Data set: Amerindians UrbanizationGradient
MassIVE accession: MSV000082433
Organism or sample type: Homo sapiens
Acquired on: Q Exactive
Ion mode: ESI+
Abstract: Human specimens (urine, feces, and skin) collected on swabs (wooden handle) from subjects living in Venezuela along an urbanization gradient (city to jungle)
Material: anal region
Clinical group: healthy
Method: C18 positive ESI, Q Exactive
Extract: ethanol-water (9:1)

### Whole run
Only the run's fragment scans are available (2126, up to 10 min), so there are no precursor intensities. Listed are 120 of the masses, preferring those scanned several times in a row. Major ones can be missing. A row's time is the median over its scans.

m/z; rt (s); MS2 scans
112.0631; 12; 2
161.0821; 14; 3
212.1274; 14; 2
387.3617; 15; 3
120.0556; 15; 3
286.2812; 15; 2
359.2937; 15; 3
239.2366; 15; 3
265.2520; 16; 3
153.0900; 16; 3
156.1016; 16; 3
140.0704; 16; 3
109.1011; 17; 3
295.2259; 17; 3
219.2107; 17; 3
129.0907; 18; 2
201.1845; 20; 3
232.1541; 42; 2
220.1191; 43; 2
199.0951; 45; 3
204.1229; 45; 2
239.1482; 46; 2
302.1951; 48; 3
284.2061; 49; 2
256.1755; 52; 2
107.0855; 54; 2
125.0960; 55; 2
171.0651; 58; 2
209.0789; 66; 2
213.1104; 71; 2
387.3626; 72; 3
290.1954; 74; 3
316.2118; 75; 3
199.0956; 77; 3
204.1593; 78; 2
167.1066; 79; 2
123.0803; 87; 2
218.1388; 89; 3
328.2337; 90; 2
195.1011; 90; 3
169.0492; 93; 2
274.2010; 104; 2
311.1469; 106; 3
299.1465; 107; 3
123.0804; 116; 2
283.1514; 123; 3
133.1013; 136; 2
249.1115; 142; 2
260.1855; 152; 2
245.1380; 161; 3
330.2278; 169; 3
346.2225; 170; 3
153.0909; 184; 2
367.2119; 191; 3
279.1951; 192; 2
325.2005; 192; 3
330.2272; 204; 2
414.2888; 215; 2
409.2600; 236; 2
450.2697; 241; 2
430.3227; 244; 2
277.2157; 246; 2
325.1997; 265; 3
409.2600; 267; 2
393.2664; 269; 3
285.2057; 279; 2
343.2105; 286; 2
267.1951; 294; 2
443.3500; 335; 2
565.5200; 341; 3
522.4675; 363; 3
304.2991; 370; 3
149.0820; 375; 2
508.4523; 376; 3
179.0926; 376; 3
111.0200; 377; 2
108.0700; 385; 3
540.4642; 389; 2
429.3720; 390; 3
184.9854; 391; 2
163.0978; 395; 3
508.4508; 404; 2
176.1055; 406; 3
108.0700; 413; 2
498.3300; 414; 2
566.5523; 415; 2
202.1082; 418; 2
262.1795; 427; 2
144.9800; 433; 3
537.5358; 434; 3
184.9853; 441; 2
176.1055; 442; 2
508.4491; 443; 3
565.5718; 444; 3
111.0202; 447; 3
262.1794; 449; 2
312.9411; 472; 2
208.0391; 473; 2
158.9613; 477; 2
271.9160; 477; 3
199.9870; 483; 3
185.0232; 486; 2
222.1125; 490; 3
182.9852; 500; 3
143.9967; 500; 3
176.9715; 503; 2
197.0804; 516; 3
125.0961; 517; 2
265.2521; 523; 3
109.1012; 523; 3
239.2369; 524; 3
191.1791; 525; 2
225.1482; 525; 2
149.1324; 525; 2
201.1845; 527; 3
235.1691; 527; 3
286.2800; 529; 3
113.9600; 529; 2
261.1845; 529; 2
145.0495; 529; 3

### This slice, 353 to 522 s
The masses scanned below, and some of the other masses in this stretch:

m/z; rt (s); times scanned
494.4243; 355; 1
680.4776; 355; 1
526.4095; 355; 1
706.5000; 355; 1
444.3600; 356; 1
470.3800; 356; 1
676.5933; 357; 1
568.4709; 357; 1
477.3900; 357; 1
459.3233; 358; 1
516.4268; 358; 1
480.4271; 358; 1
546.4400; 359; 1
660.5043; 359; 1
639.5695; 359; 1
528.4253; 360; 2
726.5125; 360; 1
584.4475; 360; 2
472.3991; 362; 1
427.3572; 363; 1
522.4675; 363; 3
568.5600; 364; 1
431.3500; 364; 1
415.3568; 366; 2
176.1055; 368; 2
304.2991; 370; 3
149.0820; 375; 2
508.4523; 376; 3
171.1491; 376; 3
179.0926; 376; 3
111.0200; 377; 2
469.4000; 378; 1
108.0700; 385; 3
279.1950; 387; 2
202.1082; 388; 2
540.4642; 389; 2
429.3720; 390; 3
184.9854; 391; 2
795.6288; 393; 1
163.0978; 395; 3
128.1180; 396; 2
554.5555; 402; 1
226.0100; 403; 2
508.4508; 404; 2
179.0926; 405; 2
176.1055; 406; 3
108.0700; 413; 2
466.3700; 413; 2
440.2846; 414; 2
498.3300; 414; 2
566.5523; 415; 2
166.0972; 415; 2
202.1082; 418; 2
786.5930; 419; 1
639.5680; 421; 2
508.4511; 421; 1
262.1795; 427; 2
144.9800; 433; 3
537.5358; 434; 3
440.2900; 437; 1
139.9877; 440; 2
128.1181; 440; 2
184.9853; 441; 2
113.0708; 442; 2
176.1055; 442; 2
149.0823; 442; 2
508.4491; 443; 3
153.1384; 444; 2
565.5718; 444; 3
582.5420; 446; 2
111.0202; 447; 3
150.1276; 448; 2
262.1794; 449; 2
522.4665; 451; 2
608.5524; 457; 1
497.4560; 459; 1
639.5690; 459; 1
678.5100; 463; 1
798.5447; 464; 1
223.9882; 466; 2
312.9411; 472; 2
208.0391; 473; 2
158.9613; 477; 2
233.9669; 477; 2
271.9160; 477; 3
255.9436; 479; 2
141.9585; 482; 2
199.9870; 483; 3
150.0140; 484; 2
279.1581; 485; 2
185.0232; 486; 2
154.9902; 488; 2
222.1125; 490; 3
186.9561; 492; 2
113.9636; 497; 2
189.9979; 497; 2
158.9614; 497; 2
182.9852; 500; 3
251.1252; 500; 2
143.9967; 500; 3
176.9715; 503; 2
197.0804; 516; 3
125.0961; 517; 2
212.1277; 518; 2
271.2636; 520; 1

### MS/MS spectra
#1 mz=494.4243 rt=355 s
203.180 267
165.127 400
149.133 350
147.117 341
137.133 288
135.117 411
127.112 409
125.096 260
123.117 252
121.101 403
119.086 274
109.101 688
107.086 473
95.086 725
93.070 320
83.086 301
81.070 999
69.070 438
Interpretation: Tentative composition C30H56NO4+.
Fragment ions: 69.070 C5H9+; 81.070 C6H9+; 83.086 C6H11+; 93.070 C7H9+; 95.086 C7H11+; 107.086 C8H11+; 109.101 C8H13+; 119.086 C9H11+; 123.117 C9H15+; 127.112 C8H15O+; 135.117 C10H15+; 137.133 C10H17+; 147.117 C11H15+; 149.133 C11H17+; 165.127 C11H17O+; 203.180 C15H23+
Ranked candidates for C30H52O4 [M+NH4]+: CC(C)=CCCC(C)=CCCC(C)=CCCC(O)C1(C)CCC(C2(C)CCC(C(C)(C)O)O2)O1: 0.08; CC(C)=CCCC(C)=CCCC(C)(O)C1CCC(C2(C)CCC(C(C)(O)CCC=C(C)C)O2)O1: 0.07; other: 0.85

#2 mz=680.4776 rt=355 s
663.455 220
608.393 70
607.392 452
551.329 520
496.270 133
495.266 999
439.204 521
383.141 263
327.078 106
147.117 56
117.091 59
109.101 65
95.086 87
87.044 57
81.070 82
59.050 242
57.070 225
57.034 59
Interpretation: [M+NH4]+ of C42H63O4P, probably Tris(2,4-di-tert-butylphenyl)phosphate, CC(C)(C)c1ccc(OP(=O)(Oc2ccc(C(C)(C)C)cc2C(C)(C)C)Oc2ccc(C(C)(C)C)cc2C(C)(C)C)c(C(C)(C)C)c1. Likely class: Organic phosphoric acids and derivatives.
Fragment ions: 57.034 C3H5O+; 57.070 C4H9+ (piece *C(C)(C)C); 59.050 C3H7O+; 81.070 C6H9+; 95.086 C7H11+; 109.101 C8H13+; 147.117 C11H15+; 327.078 C18H16O4P+; 383.141 C22H24O4P+; 439.204 C26H32O4P+; 495.266 C30H40O4P+; 551.329 C34H48O4P+; 607.392 C38H56O4P+; 663.455 C42H64O4P+
Ranked candidates for C42H63O4P [M+NH4]+: Tris(2,4-di-tert-butylphenyl)phosphate, CC(C)(C)c1ccc(OP(=O)(Oc2ccc(C(C)(C)C)cc2C(C)(C)C)Oc2ccc(C(C)(C)C)cc2C(C)(C)C)c(C(C)(C)C)c1: 0.83; other: 0.17

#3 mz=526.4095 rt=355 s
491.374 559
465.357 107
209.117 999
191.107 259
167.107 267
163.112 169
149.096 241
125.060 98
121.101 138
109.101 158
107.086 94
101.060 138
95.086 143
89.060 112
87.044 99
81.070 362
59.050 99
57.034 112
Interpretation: C30H56NO6+; most likely C30H52O6 as [M+NH4]+. No structure assigned.
Fragment ions: 57.034 C3H5O+; 59.050 C3H7O+; 81.070 C6H9+; 87.044 C4H7O2+; 95.086 C7H11+; 101.060 C5H9O2+; 107.086 C8H11+; 109.101 C8H13+; 125.060 C7H9O2+; 149.096 C10H13O+; 163.112 C11H15O+; 167.107 C10H15O2+; 191.107 C12H15O2+; 209.117 C12H17O3+; 465.357 C28H49O5+; 491.374 C30H51O5+

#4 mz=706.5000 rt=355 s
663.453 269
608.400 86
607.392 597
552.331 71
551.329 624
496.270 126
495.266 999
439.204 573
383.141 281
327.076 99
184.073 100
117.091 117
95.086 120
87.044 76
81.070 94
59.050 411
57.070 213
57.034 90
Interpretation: Tentative composition C42H69NNaO6+. This ion alone may not settle the call. Some main peaks are unassigned, so the spectrum may be mixed.

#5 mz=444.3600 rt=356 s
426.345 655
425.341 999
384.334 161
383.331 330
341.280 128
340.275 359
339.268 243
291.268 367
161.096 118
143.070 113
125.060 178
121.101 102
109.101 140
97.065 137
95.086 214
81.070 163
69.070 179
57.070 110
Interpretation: Small ions: 109.101 C8H13+, 95.086 C7H11+, 81.070 C6H9+, 69.070 C5H9+, 57.070 C4H9+. No formula scored well. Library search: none.

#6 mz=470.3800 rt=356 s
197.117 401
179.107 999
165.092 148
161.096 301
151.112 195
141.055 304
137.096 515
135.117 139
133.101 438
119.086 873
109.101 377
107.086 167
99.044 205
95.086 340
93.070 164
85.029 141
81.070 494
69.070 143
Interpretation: Tentative composition C27H52NO5+. This ion alone may not settle the call.
Fragment ions: 69.070 C5H9+; 81.070 C6H9+; 85.029 C4H5O2+; 93.070 C7H9+; 95.086 C7H11+; 99.044 C5H7O2+; 107.086 C8H11+; 109.101 C8H13+; 119.086 C9H11+; 135.117 C10H15+; 137.096 C9H13O+; 141.055 C7H9O3+; 151.112 C10H15O+; 161.096 C11H13O+; 165.092 C10H13O2+; 179.107 C11H15O2+; 197.117 C11H17O3+

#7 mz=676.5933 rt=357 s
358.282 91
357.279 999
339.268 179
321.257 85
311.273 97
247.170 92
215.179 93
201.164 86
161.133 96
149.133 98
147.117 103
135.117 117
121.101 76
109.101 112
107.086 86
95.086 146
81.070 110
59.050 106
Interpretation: C42H78NO5+; most likely C42H74O5 as [M+NH4]+. No structure assigned. Likely class: Steroids and steroid derivatives.
Fragment ions: 59.050 C3H7O+; 81.070 C6H9+; 95.086 C7H11+; 107.086 C8H11+; 109.101 C8H13+; 135.117 C10H15+; 147.117 C11H15+; 149.133 C11H17+; 161.133 C12H17+; 201.164 C15H21+; 215.179 C16H23+; 247.170 C16H23O2+; 311.273 C23H35+; 321.257 C24H33+; 339.268 C24H35O+; 357.279 C24H37O2+
Ranked candidates for C42H74O5 [M+NH4]+: CCCCCCCCCCCCCCCCCC(=O)OC1CCC2(C)C(C1)CC(O)C1C2CCC2(C)C(C(C)CCC(=O)O)CCC12 (in silico): 0.07; CCCCCCCCCCCCCCCCCC(=O)OC1CCC2(C)C(CCC3C2CC(O)C2(C)C(C(C)CCC(=O)O)CCC32)C1: 0.04; CCCCCCCCCCCCCCCC(=O)OC1CCC2(C)C(CCC3C2CC(O)C2(C)C(C(C)CCC(=O)OCC)CCC32)C1 (in silico): 0.03; other: 0.86

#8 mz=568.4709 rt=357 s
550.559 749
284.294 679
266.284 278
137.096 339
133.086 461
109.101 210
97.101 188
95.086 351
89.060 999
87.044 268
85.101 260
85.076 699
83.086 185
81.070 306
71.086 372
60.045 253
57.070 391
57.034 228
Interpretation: Small ions: 109.101 C8H13+, 97.101 C7H13+, 95.086 C7H11+, 89.060 C4H9O2+, 87.044 C4H7O2+, 85.101 C6H13+, 85.076 C4H9N2+, 83.086 C6H11+, 81.070 C6H9+, 71.086 C5H11+, 60.045 C2H6NO+, 57.070 C4H9+, 57.034 C3H5O+. Often a marker: 89.060 (polyethylene glycol unit); isomers are possible. No formula scored well. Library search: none.

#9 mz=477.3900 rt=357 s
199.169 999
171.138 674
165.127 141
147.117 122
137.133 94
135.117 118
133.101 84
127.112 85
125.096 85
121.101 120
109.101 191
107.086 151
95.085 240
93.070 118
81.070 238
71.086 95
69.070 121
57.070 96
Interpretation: C30H53O4+; most likely C30H52O4 as [M+H]+. No structure assigned. A better scan would help confirm this.
Fragment ions: 57.070 C4H9+; 69.070 C5H9+; 71.086 C5H11+; 81.070 C6H9+; 93.070 C7H9+; 95.085 C7H11+; 107.086 C8H11+; 109.101 C8H13+; 127.112 C8H15O+; 135.117 C10H15+; 137.133 C10H17+; 147.117 C11H15+; 165.127 C11H17O+; 171.138 C10H19O2+; 199.169 C12H23O2+
Ranked candidates for C30H52O4 [M+H]+: Protopanaxatriol, CC(C)=CCCC(C)(O)C1CCC2(C)C1C(O)CC1C3(C)CCC(O)C(C)(C)C3C(O)CC12C: 0.15; CC(C)=CCCC(C)=CCCC(C)=CCCC(O)C1(C)CCC(C2(C)CCC(C(C)(C)O)O2)O1: 0.12; Panaxatriol, CC1(C)CCCC(C)(C2CCC3(C)C2C(O)CC2C4(C)CCC(O)C(C)(C)C4C(O)CC23C)O1: 0.09; other: 0.64

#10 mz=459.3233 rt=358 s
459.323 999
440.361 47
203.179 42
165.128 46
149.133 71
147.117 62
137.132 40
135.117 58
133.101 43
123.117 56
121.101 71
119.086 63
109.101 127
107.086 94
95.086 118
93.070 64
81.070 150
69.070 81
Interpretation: Tentative composition C30H44NaO2+. This ion alone may not settle the call.
Fragment ions: 69.070 C5H9+; 81.070 C6H9+; 93.070 C7H9+; 95.086 C7H11+; 107.086 C8H11+; 109.101 C8H13+; 119.086 C9H11+; 123.117 C9H15+; 135.117 C10H15+; 137.132 C10H17+; 147.117 C11H15+; 149.133 C11H17+; 165.128 C11H17O+; 203.179 C15H23+; 459.323 C30H44NaO2+ (precursor)

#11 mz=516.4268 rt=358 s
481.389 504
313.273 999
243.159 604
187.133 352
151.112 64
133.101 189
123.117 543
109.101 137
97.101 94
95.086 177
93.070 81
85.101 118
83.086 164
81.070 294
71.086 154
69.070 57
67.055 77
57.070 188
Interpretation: Tentative composition C29H58NO6+.
Fragment ions: 57.070 C4H9+; 67.055 C5H7+; 69.070 C5H9+; 71.086 C5H11+; 81.070 C6H9+; 83.086 C6H11+; 85.101 C6H13+; 93.070 C7H9+; 95.086 C7H11+; 97.101 C7H13+; 109.101 C8H13+; 123.117 C9H15+; 151.112 C10H15O+; 187.133 C10H19O3+; 243.159 C13H23O4+; 313.273 C19H37O3+; 481.389 C29H53O5+

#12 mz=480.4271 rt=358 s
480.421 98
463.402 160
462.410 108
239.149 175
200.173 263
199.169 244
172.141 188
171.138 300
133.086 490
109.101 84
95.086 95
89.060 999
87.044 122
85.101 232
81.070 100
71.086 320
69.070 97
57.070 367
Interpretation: Tentatively CCCCCCCCCCCCCOCC(C)OCC(C)OCC(C)OCCOCCO or a related isomer (C26H54O6, [M+NH4]+). Likely class: Organooxygen compounds. A better scan would help confirm this.
Fragment ions: 57.070 C4H9+; 69.070 C5H9+; 71.086 C5H11+; 81.070 C6H9+; 85.101 C6H13+; 87.044 C4H7O2+; 95.086 C7H11+; 109.101 C8H13+; 171.138 C10H19O2+; 199.169 C12H23O2+; 239.149 C10H23O6+; 463.402 C26H55O6+; 480.421 C26H58NO6+ (precursor)
Ranked candidates for C26H54O6 [M+NH4]+: CCCCCCCCCCCCCOCC(C)OCC(C)OCC(C)OCCOCCO: 0.28; CCCCCCCCCCCCCCOCC(C)OCC(C)OCCOCCOCCO: 0.04; other: 0.68

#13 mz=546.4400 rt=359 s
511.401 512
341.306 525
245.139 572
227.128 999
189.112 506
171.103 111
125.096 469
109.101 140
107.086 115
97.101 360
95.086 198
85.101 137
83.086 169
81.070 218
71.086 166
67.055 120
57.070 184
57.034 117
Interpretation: C30H60NO7+; most likely C30H56O7 as [M+NH4]+. No structure assigned. Likely class: Glycerolipids.
Fragment ions: 57.034 C3H5O+; 57.070 C4H9+; 67.055 C5H7+; 71.086 C5H11+; 81.070 C6H9+; 83.086 C6H11+; 85.101 C6H13+; 95.086 C7H11+; 97.101 C7H13+; 107.086 C8H11+; 109.101 C8H13+; 171.103 C9H15O3+; 189.112 C9H17O4+; 227.128 C12H19O4+; 245.139 C12H21O5+; 341.306 C21H41O3+; 511.401 C30H55O6+

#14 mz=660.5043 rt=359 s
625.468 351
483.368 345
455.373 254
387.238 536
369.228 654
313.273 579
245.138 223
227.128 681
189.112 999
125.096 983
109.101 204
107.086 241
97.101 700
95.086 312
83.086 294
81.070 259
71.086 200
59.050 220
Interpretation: Tentative composition C36H70NO9+.
Fragment ions: 59.050 C3H7O+; 71.086 C5H11+; 81.070 C6H9+; 83.086 C6H11+; 95.086 C7H11+; 97.101 C7H13+; 107.086 C8H11+; 109.101 C8H13+; 189.112 C9H17O4+; 227.128 C12H19O4+; 245.138 C12H21O5+; 313.273 C19H37O3+; 387.238 C20H35O7+; 455.373 C27H51O5+; 483.368 C28H51O6+; 625.468 C36H65O8+

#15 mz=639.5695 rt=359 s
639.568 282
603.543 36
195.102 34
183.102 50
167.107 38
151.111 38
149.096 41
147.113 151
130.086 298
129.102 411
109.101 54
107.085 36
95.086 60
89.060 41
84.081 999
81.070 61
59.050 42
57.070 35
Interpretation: C38H75N2O5+; most likely C38H74N2O5 as [M+H]+. No structure assigned.
Fragment ions: 59.050 C3H7O+; 81.070 C6H9+; 84.081 C5H10N+; 95.086 C7H11+; 109.101 C8H13+; 129.102 C6H13N2O+; 130.086 C6H12NO2+; 147.113 C6H15N2O2+; 149.096 C10H13O+; 183.102 C10H15O3+; 639.568 C38H75N2O5+ (precursor)
Ranked candidates for C38H74N2O5 [M+H]+: CCCCCCCCCCCCCCCC(=O)OC(CCCCCCCCCCCCC)CC(=O)NC(CCCCN)C(=O)O (in silico): 0.06; NCCCCC(NC(=O)CCCCCCCCCCCCCCCCCCCCCCCCCCCCCCC(=O)O)C(=O)O (in silico): 0.04; other: 0.90

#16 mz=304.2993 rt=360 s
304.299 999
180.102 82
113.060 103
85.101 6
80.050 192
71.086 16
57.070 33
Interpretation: Tentatively Cetylpyridinium, CCCCCCCCCCCCCCCC[n+]1ccccc1 or a related isomer (C21H38N, [M]+).
Fragment ions: 57.070 C4H9+; 71.086 C5H11+; 80.050 C5H6N+; 304.299 C21H38N+ (precursor)

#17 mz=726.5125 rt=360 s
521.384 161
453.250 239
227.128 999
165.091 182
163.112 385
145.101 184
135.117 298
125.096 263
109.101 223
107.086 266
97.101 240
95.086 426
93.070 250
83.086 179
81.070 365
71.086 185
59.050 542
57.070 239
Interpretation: C40H72NO10+; most likely C40H68O10 as [M+NH4]+. No structure assigned.
Fragment ions: 57.070 C4H9+; 59.050 C3H7O+; 71.086 C5H11+; 81.070 C6H9+; 83.086 C6H11+; 93.070 C7H9+; 95.086 C7H11+; 97.101 C7H13+; 107.086 C8H11+; 109.101 C8H13+; 135.117 C10H15+; 145.101 C11H13+; 163.112 C11H15O+; 165.091 C10H13O2+; 227.128 C12H19O4+; 453.250 C24H37O8+; 521.384 C31H53O6+

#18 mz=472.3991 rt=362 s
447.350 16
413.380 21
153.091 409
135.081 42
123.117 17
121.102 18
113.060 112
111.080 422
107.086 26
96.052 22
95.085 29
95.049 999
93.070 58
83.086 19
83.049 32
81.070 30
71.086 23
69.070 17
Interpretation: C27H54NO5+; most likely C27H50O5 as [M+NH4]+. No structure assigned. A better scan would help confirm this.
Fragment ions: 93.070 C7H9+; 95.049 C6H7O+; 111.080 C7H11O+; 113.060 C6H9O2+; 153.091 C9H13O2+

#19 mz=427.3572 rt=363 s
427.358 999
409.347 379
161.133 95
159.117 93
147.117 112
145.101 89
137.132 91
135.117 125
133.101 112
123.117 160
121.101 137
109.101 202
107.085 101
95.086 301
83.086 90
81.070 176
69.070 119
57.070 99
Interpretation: The ion is C29H47O2+. A better scan would help confirm this.
Fragment ions: 57.070 C4H9+; 69.070 C5H9+; 81.070 C6H9+; 83.086 C6H11+; 95.086 C7H11+; 107.085 C8H11+; 109.101 C8H13+; 123.117 C9H15+; 135.117 C10H15+; 137.132 C10H17+; 145.101 C11H13+; 147.117 C11H15+; 159.117 C12H15+; 161.133 C12H17+; 409.347 C29H45O+; 427.358 C29H47O2+ (precursor)

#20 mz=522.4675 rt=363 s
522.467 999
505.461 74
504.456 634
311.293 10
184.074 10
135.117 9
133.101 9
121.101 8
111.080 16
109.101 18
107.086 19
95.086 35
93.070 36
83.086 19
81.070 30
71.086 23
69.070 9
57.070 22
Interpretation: The ion is best explained as C29H65NO4P+.
Fragment ions: 81.070 C6H9+; 93.070 C7H9+; 95.086 C7H11+; 504.456 C29H63NO3P+; 522.467 C29H65NO4P+ (precursor)

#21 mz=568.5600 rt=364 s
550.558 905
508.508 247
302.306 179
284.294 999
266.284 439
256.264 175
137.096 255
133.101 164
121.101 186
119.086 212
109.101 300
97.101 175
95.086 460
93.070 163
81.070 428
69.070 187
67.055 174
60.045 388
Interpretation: Small ions: 119.086 C9H11+, 109.101 C8H13+, 97.101 C7H13+, 95.086 C7H11+, 93.070 C7H9+, 81.070 C6H9+, 69.070 C5H9+, 67.055 C5H7+, 60.045 C2H6NO+. No formula scored well. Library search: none.

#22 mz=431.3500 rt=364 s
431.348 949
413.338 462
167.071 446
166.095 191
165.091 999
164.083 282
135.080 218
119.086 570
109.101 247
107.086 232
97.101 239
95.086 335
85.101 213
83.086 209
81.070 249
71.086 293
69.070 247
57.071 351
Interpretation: Neutral losses: H2O to 413.338. Small ions: 119.086 C9H11+, 109.101 C8H13+, 107.086 C8H11+, 97.101 C7H13+, 95.086 C7H11+, 85.101 C6H13+, 83.086 C6H11+, 81.070 C6H9+, 71.086 C5H11+, 69.070 C5H9+, 57.071 C4H9+. Ranked ion formulas (unconfirmed): C23H47N2O5+, score 0.23. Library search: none.

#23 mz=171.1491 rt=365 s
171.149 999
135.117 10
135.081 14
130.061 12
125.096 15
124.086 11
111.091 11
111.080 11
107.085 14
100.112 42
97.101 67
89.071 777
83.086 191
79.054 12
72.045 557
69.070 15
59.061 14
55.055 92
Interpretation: C9H19N2O+; most likely C9H18N2O as [M+H]+. No structure assigned.
Fragment ions: 55.055 C4H7+; 72.045 C3H6NO+; 83.086 C6H11+; 89.071 C3H9N2O+; 97.101 C7H13+; 100.112 C6H14N+; 171.149 C9H19N2O+ (precursor)
Ranked candidates for C9H18N2O [M+H]+: 3-Cyclohexyl-1,1-dimethylurea, CN(C)C(=O)NC1CCCCC1: 0.28; other: 0.72

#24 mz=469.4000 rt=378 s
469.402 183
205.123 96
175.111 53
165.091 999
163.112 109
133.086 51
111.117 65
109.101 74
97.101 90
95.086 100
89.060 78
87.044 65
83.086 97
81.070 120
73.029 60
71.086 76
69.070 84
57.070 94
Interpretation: Tentative composition C32H53O2+. A better scan would help confirm this.
Fragment ions: 57.070 C4H9+; 69.070 C5H9+; 71.086 C5H11+; 73.029 C3H5O2+; 81.070 C6H9+; 83.086 C6H11+; 87.044 C4H7O2+; 95.086 C7H11+; 97.101 C7H13+; 109.101 C8H13+; 111.117 C8H15+; 163.112 C11H15O+; 165.091 C10H13O2+; 175.111 C12H15O+; 205.123 C13H17O2+; 469.402 C32H53O2+ (precursor)

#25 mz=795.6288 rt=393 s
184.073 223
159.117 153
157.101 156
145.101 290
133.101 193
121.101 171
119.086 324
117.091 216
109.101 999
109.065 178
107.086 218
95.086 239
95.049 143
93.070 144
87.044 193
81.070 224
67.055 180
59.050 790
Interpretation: Tentative composition C54H83O4+.
Fragment ions: 59.050 C3H7O+; 67.055 C5H7+; 81.070 C6H9+; 87.044 C4H7O2+; 93.070 C7H9+; 95.049 C6H7O+; 95.086 C7H11+; 107.086 C8H11+; 109.065 C7H9O+; 109.101 C8H13+; 117.091 C6H13O2+; 119.086 C9H11+; 145.101 C11H13+; 157.101 C12H13+; 159.117 C12H15+

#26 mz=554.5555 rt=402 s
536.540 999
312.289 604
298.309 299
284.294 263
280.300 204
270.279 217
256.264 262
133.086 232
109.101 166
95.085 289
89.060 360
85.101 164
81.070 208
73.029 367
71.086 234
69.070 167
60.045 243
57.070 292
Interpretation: Small ions: 109.101 C8H13+, 95.085 C7H11+, 89.060 C4H9O2+, 85.101 C6H13+, 81.070 C6H9+, 73.029 C3H5O2+, 71.086 C5H11+, 69.070 C5H9+, 60.045 C2H6NO+, 57.070 C4H9+. Often a marker: 89.060 (polyethylene glycol unit); isomers are possible. No formula scored well. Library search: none.

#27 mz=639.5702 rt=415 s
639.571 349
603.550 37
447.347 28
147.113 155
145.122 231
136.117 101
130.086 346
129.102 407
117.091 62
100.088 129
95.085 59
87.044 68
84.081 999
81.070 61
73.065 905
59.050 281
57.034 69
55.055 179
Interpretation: Tentative composition C38H75N2O5+. A better scan would help confirm this.
Fragment ions: 55.055 C4H7+; 57.034 C3H5O+; 59.050 C3H7O+; 73.065 C4H9O+; 81.070 C6H9+; 84.081 C5H10N+; 87.044 C4H7O2+; 95.085 C7H11+; 117.091 C6H13O2+; 129.102 C6H13N2O+; 130.086 C6H12NO2+; 145.122 C8H17O2+; 147.113 C6H15N2O2+; 639.571 C38H75N2O5+ (precursor)

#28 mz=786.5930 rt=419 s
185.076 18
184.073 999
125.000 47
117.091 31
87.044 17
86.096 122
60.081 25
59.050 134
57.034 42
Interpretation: The ion is C44H85NO8P+. Likely class: Glycerophospholipids.
Fragment ions: 57.034 C3H5O+; 59.050 C3H7O+; 86.096 C5H12N+; 125.000 C2H6O4P+; 184.073 C5H15NO4P+

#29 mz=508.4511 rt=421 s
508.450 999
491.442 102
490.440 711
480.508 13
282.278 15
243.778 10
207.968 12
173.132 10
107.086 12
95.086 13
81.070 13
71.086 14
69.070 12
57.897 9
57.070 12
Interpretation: Tentatively CC(C)CCCC(C)C1CCC2C3CCC4CC(NCC(O)c5ccccc5)CCC4(C)C3CCC12C (C35H57NO, [M+H]+).
Fragment ions: 490.440 C35H56N+; 508.450 C35H58NO+ (precursor)
Ranked candidates for C35H57NO [M+H]+: CC(C)CCCC(C)C1CCC2C3CCC4CC(NCC(O)c5ccccc5)CCC4(C)C3CCC12C: 0.56; other: 0.44

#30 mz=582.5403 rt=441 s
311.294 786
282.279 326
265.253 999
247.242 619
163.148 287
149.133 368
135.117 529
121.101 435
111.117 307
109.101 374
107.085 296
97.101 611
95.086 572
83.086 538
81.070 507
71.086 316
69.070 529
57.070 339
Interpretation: The ion is C36H72NO4+. Likely class: Fatty Acyls.
Fragment ions: 57.070 C4H9+; 69.070 C5H9+; 71.086 C5H11+; 81.070 C6H9+; 83.086 C6H11+; 95.086 C7H11+; 97.101 C7H13+; 107.085 C8H11+; 109.101 C8H13+; 111.117 C8H15+; 135.117 C10H15+; 149.133 C11H17+; 163.148 C12H19+; 247.242 C18H31+; 265.253 C18H33O+; 282.279 C18H36NO+; 311.294 C20H39O2+

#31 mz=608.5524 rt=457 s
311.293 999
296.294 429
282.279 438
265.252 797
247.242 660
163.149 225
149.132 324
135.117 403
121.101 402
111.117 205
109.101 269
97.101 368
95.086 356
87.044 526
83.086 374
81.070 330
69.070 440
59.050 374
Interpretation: Small ions: 163.149 C12H19+, 149.132 C11H17+, 135.117 C10H15+, 111.117 C8H15+, 109.101 C8H13+, 97.101 C7H13+, 95.086 C7H11+, 87.044 C4H7O2+, 83.086 C6H11+, 81.070 C6H9+, 69.070 C5H9+, 59.050 C3H7O+. Ranked ion formulas (unconfirmed): C38H75NO2P+, score 0.26. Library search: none.

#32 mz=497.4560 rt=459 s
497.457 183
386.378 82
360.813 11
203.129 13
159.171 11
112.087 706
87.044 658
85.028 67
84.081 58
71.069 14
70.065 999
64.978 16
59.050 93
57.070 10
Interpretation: Small ions: 87.044 C4H7O2+, 85.028 C4H5O2+, 84.081 C5H10N+, 70.065 C4H8N+, 59.050 C3H7O+. Often a marker: 70.065 (proline immonium); isomers are possible. No formula scored well. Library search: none.

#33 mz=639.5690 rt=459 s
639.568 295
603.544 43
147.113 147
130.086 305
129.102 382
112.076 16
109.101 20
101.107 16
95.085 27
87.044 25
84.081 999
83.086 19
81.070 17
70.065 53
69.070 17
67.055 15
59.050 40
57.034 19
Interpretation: C38H75N2O5+; most likely C38H74N2O5 as [M+H]+. No structure assigned.
Fragment ions: 59.050 C3H7O+; 70.065 C4H8N+; 84.081 C5H10N+; 129.102 C6H13N2O+; 130.086 C6H12NO2+; 147.113 C6H15N2O2+; 603.544 C38H71N2O3+; 639.568 C38H75N2O5+ (precursor)
Ranked candidates for C38H74N2O5 [M+H]+: CCCCCCCCCCCCCCCC(=O)OC(CCCCCCCCCCCCC)CC(=O)NC(CCCCN)C(=O)O (in silico): 0.06; NCCCCC(NC(=O)CCCCCCCCCCCCCCCCCCCCCCCCCCCCCCC(=O)O)C(=O)O (in silico): 0.04; other: 0.90

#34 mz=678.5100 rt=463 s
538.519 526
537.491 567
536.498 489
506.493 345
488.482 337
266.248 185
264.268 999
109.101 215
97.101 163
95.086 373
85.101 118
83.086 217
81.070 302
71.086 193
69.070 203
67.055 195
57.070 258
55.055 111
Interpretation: [M+H]+ of PE 31:0, C36H72NO8P (rule-based lipid annotation). Sum composition; the individual chains are not resolved.
Fragment ions: 55.055 C4H7+; 57.070 C4H9+; 67.055 C5H7+; 69.070 C5H9+; 71.086 C5H11+; 81.070 C6H9+; 83.086 C6H11+; 85.101 C6H13+; 95.086 C7H11+; 97.101 C7H13+; 109.101 C8H13+; 264.268 C18H34N+; 266.248 C17H32NO+; 488.482 C33H62NO+; 506.493 C33H64NO2+; 537.491 C34H65O4+; 538.519 C34H68NO3+

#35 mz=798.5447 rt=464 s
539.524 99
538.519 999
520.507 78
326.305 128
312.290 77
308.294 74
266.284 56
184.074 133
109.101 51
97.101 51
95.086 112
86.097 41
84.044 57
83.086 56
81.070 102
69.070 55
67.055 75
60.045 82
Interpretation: C40H81NO12P+; most likely C40H80NO12P as [M+H]+. No structure assigned. Likely class: Sphingolipids.
Fragment ions: 60.045 C2H6NO+; 67.055 C5H7+; 69.070 C5H9+; 81.070 C6H9+; 83.086 C6H11+; 84.044 C4H6NO+; 86.097 C5H12N+; 95.086 C7H11+; 97.101 C7H13+; 109.101 C8H13+; 184.074 C5H15NO4P+; 266.284 C18H36N+; 308.294 C20H38NO+; 312.290 C19H38NO2+; 326.305 C20H40NO2+; 520.507 C34H66NO2+; 538.519 C34H68NO3+

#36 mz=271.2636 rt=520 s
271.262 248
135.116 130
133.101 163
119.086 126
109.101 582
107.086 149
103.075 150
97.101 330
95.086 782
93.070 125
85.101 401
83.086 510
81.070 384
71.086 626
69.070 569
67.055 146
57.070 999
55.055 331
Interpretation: C17H35O2+; most likely C17H34O2 as [M+H]+. No structure assigned.
Fragment ions: 55.055 C4H7+; 57.070 C4H9+; 67.055 C5H7+; 69.070 C5H9+; 71.086 C5H11+; 81.070 C6H9+; 83.086 C6H11+; 85.101 C6H13+; 93.070 C7H9+; 95.086 C7H11+; 97.101 C7H13+; 103.075 C5H11O2+; 107.086 C8H11+; 109.101 C8H13+; 135.116 C10H15+; 271.262 C17H35O2+ (precursor)
Ranked candidates for C17H34O2 [M+H]+: Methyl hexadecanoate, CCCCCCCCCCCCCCCC(=O)OC: 0.30; other: 0.70

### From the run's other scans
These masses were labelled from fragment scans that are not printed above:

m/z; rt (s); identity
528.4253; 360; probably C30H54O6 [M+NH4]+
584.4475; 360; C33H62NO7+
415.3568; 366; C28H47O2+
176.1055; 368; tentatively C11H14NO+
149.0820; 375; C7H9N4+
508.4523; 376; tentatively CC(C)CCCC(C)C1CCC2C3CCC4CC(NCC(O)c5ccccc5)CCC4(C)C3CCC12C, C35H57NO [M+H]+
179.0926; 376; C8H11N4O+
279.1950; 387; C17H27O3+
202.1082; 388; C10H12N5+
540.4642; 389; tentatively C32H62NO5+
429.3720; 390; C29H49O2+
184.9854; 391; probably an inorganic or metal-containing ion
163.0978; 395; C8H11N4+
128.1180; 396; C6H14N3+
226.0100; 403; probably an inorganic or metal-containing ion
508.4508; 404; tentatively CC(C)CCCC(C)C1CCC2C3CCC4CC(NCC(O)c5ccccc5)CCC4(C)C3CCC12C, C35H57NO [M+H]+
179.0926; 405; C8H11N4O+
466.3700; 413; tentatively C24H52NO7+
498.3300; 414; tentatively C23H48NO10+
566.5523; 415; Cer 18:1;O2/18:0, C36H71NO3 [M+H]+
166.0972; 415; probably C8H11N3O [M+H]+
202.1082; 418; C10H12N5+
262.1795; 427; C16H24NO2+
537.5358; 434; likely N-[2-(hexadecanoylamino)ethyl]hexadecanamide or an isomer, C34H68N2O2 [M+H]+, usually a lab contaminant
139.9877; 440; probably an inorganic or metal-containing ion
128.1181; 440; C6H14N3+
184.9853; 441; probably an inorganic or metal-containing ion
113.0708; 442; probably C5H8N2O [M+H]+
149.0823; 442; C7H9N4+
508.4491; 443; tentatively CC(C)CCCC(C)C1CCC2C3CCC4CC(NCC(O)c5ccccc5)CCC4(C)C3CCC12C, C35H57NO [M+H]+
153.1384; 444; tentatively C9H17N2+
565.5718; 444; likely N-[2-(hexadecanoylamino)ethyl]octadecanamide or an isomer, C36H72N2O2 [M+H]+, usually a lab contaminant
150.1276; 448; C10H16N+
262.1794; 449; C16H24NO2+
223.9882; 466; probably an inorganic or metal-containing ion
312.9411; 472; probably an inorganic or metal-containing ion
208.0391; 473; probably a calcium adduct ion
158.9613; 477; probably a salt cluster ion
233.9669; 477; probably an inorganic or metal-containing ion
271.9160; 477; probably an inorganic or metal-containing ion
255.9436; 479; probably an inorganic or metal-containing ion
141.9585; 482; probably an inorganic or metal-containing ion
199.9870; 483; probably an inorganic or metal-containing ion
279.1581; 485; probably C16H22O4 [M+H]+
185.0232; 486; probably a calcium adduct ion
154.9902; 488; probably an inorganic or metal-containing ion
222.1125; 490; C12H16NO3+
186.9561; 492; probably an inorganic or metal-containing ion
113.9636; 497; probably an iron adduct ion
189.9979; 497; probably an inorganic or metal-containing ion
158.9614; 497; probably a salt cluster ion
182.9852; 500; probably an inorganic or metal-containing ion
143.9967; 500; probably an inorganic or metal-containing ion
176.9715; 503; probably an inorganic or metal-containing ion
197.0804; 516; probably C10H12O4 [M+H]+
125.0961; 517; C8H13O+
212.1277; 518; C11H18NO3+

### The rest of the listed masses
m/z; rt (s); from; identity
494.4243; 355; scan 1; tentatively C30H56NO4+
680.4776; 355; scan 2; likely Tris(2,4-di-tert-butylphenyl)phosphate, C42H63O4P [M+NH4]+, usually a lab contaminant
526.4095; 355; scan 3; probably C30H52O6 [M+NH4]+
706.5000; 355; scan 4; tentatively C42H69NNaO6+ (the spectrum may be mixed)
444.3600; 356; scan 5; unassigned
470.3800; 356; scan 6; tentatively C27H52NO5+
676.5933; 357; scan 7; probably C42H74O5 [M+NH4]+
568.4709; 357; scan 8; unassigned
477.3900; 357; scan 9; probably C30H52O4 [M+H]+
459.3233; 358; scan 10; tentatively C30H44NaO2+
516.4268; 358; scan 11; tentatively C29H58NO6+
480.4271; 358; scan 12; tentatively CCCCCCCCCCCCCOCC(C)OCC(C)OCC(C)OCCOCCO or an isomer, C26H54O6 [M+NH4]+, usually a lab contaminant
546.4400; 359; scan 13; probably C30H56O7 [M+NH4]+
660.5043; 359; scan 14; tentatively C36H70NO9+
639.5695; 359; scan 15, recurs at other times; probably C38H74N2O5 [M+H]+ (perhaps background, or a peak's tail)
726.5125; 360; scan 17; probably C40H68O10 [M+NH4]+
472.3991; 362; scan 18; probably C27H50O5 [M+NH4]+
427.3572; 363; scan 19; probably C29H47O2+
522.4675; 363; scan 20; C29H65NO4P+
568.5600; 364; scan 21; unassigned
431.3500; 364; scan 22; unassigned
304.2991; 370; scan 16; tentatively Cetylpyridinium or an isomer, C21H38N [M]+, usually a lab contaminant
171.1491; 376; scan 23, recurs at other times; probably C9H18N2O [M+H]+ (perhaps background, or a peak's tail)
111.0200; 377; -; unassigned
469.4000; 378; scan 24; tentatively C32H53O2+
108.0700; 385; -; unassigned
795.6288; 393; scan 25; tentatively C54H83O4+
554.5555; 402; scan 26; unassigned
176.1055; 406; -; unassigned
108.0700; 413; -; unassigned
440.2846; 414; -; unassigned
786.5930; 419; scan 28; C44H85NO8P+
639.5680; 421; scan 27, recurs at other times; tentatively C38H75N2O5+ (perhaps background, or a peak's tail)
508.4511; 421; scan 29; tentatively CC(C)CCCC(C)C1CCC2C3CCC4CC(NCC(O)c5ccccc5)CCC4(C)C3CCC12C, C35H57NO [M+H]+
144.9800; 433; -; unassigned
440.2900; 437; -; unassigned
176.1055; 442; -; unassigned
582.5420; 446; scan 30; C36H72NO4+
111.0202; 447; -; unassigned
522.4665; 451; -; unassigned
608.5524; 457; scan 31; unassigned
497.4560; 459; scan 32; unassigned
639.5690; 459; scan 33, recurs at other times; probably C38H74N2O5 [M+H]+ (perhaps background, or a peak's tail)
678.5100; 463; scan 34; PE 31:0, C36H72NO8P [M+H]+
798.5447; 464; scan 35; probably C40H80NO12P [M+H]+
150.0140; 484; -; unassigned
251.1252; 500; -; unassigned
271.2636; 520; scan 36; probably C17H34O2 [M+H]+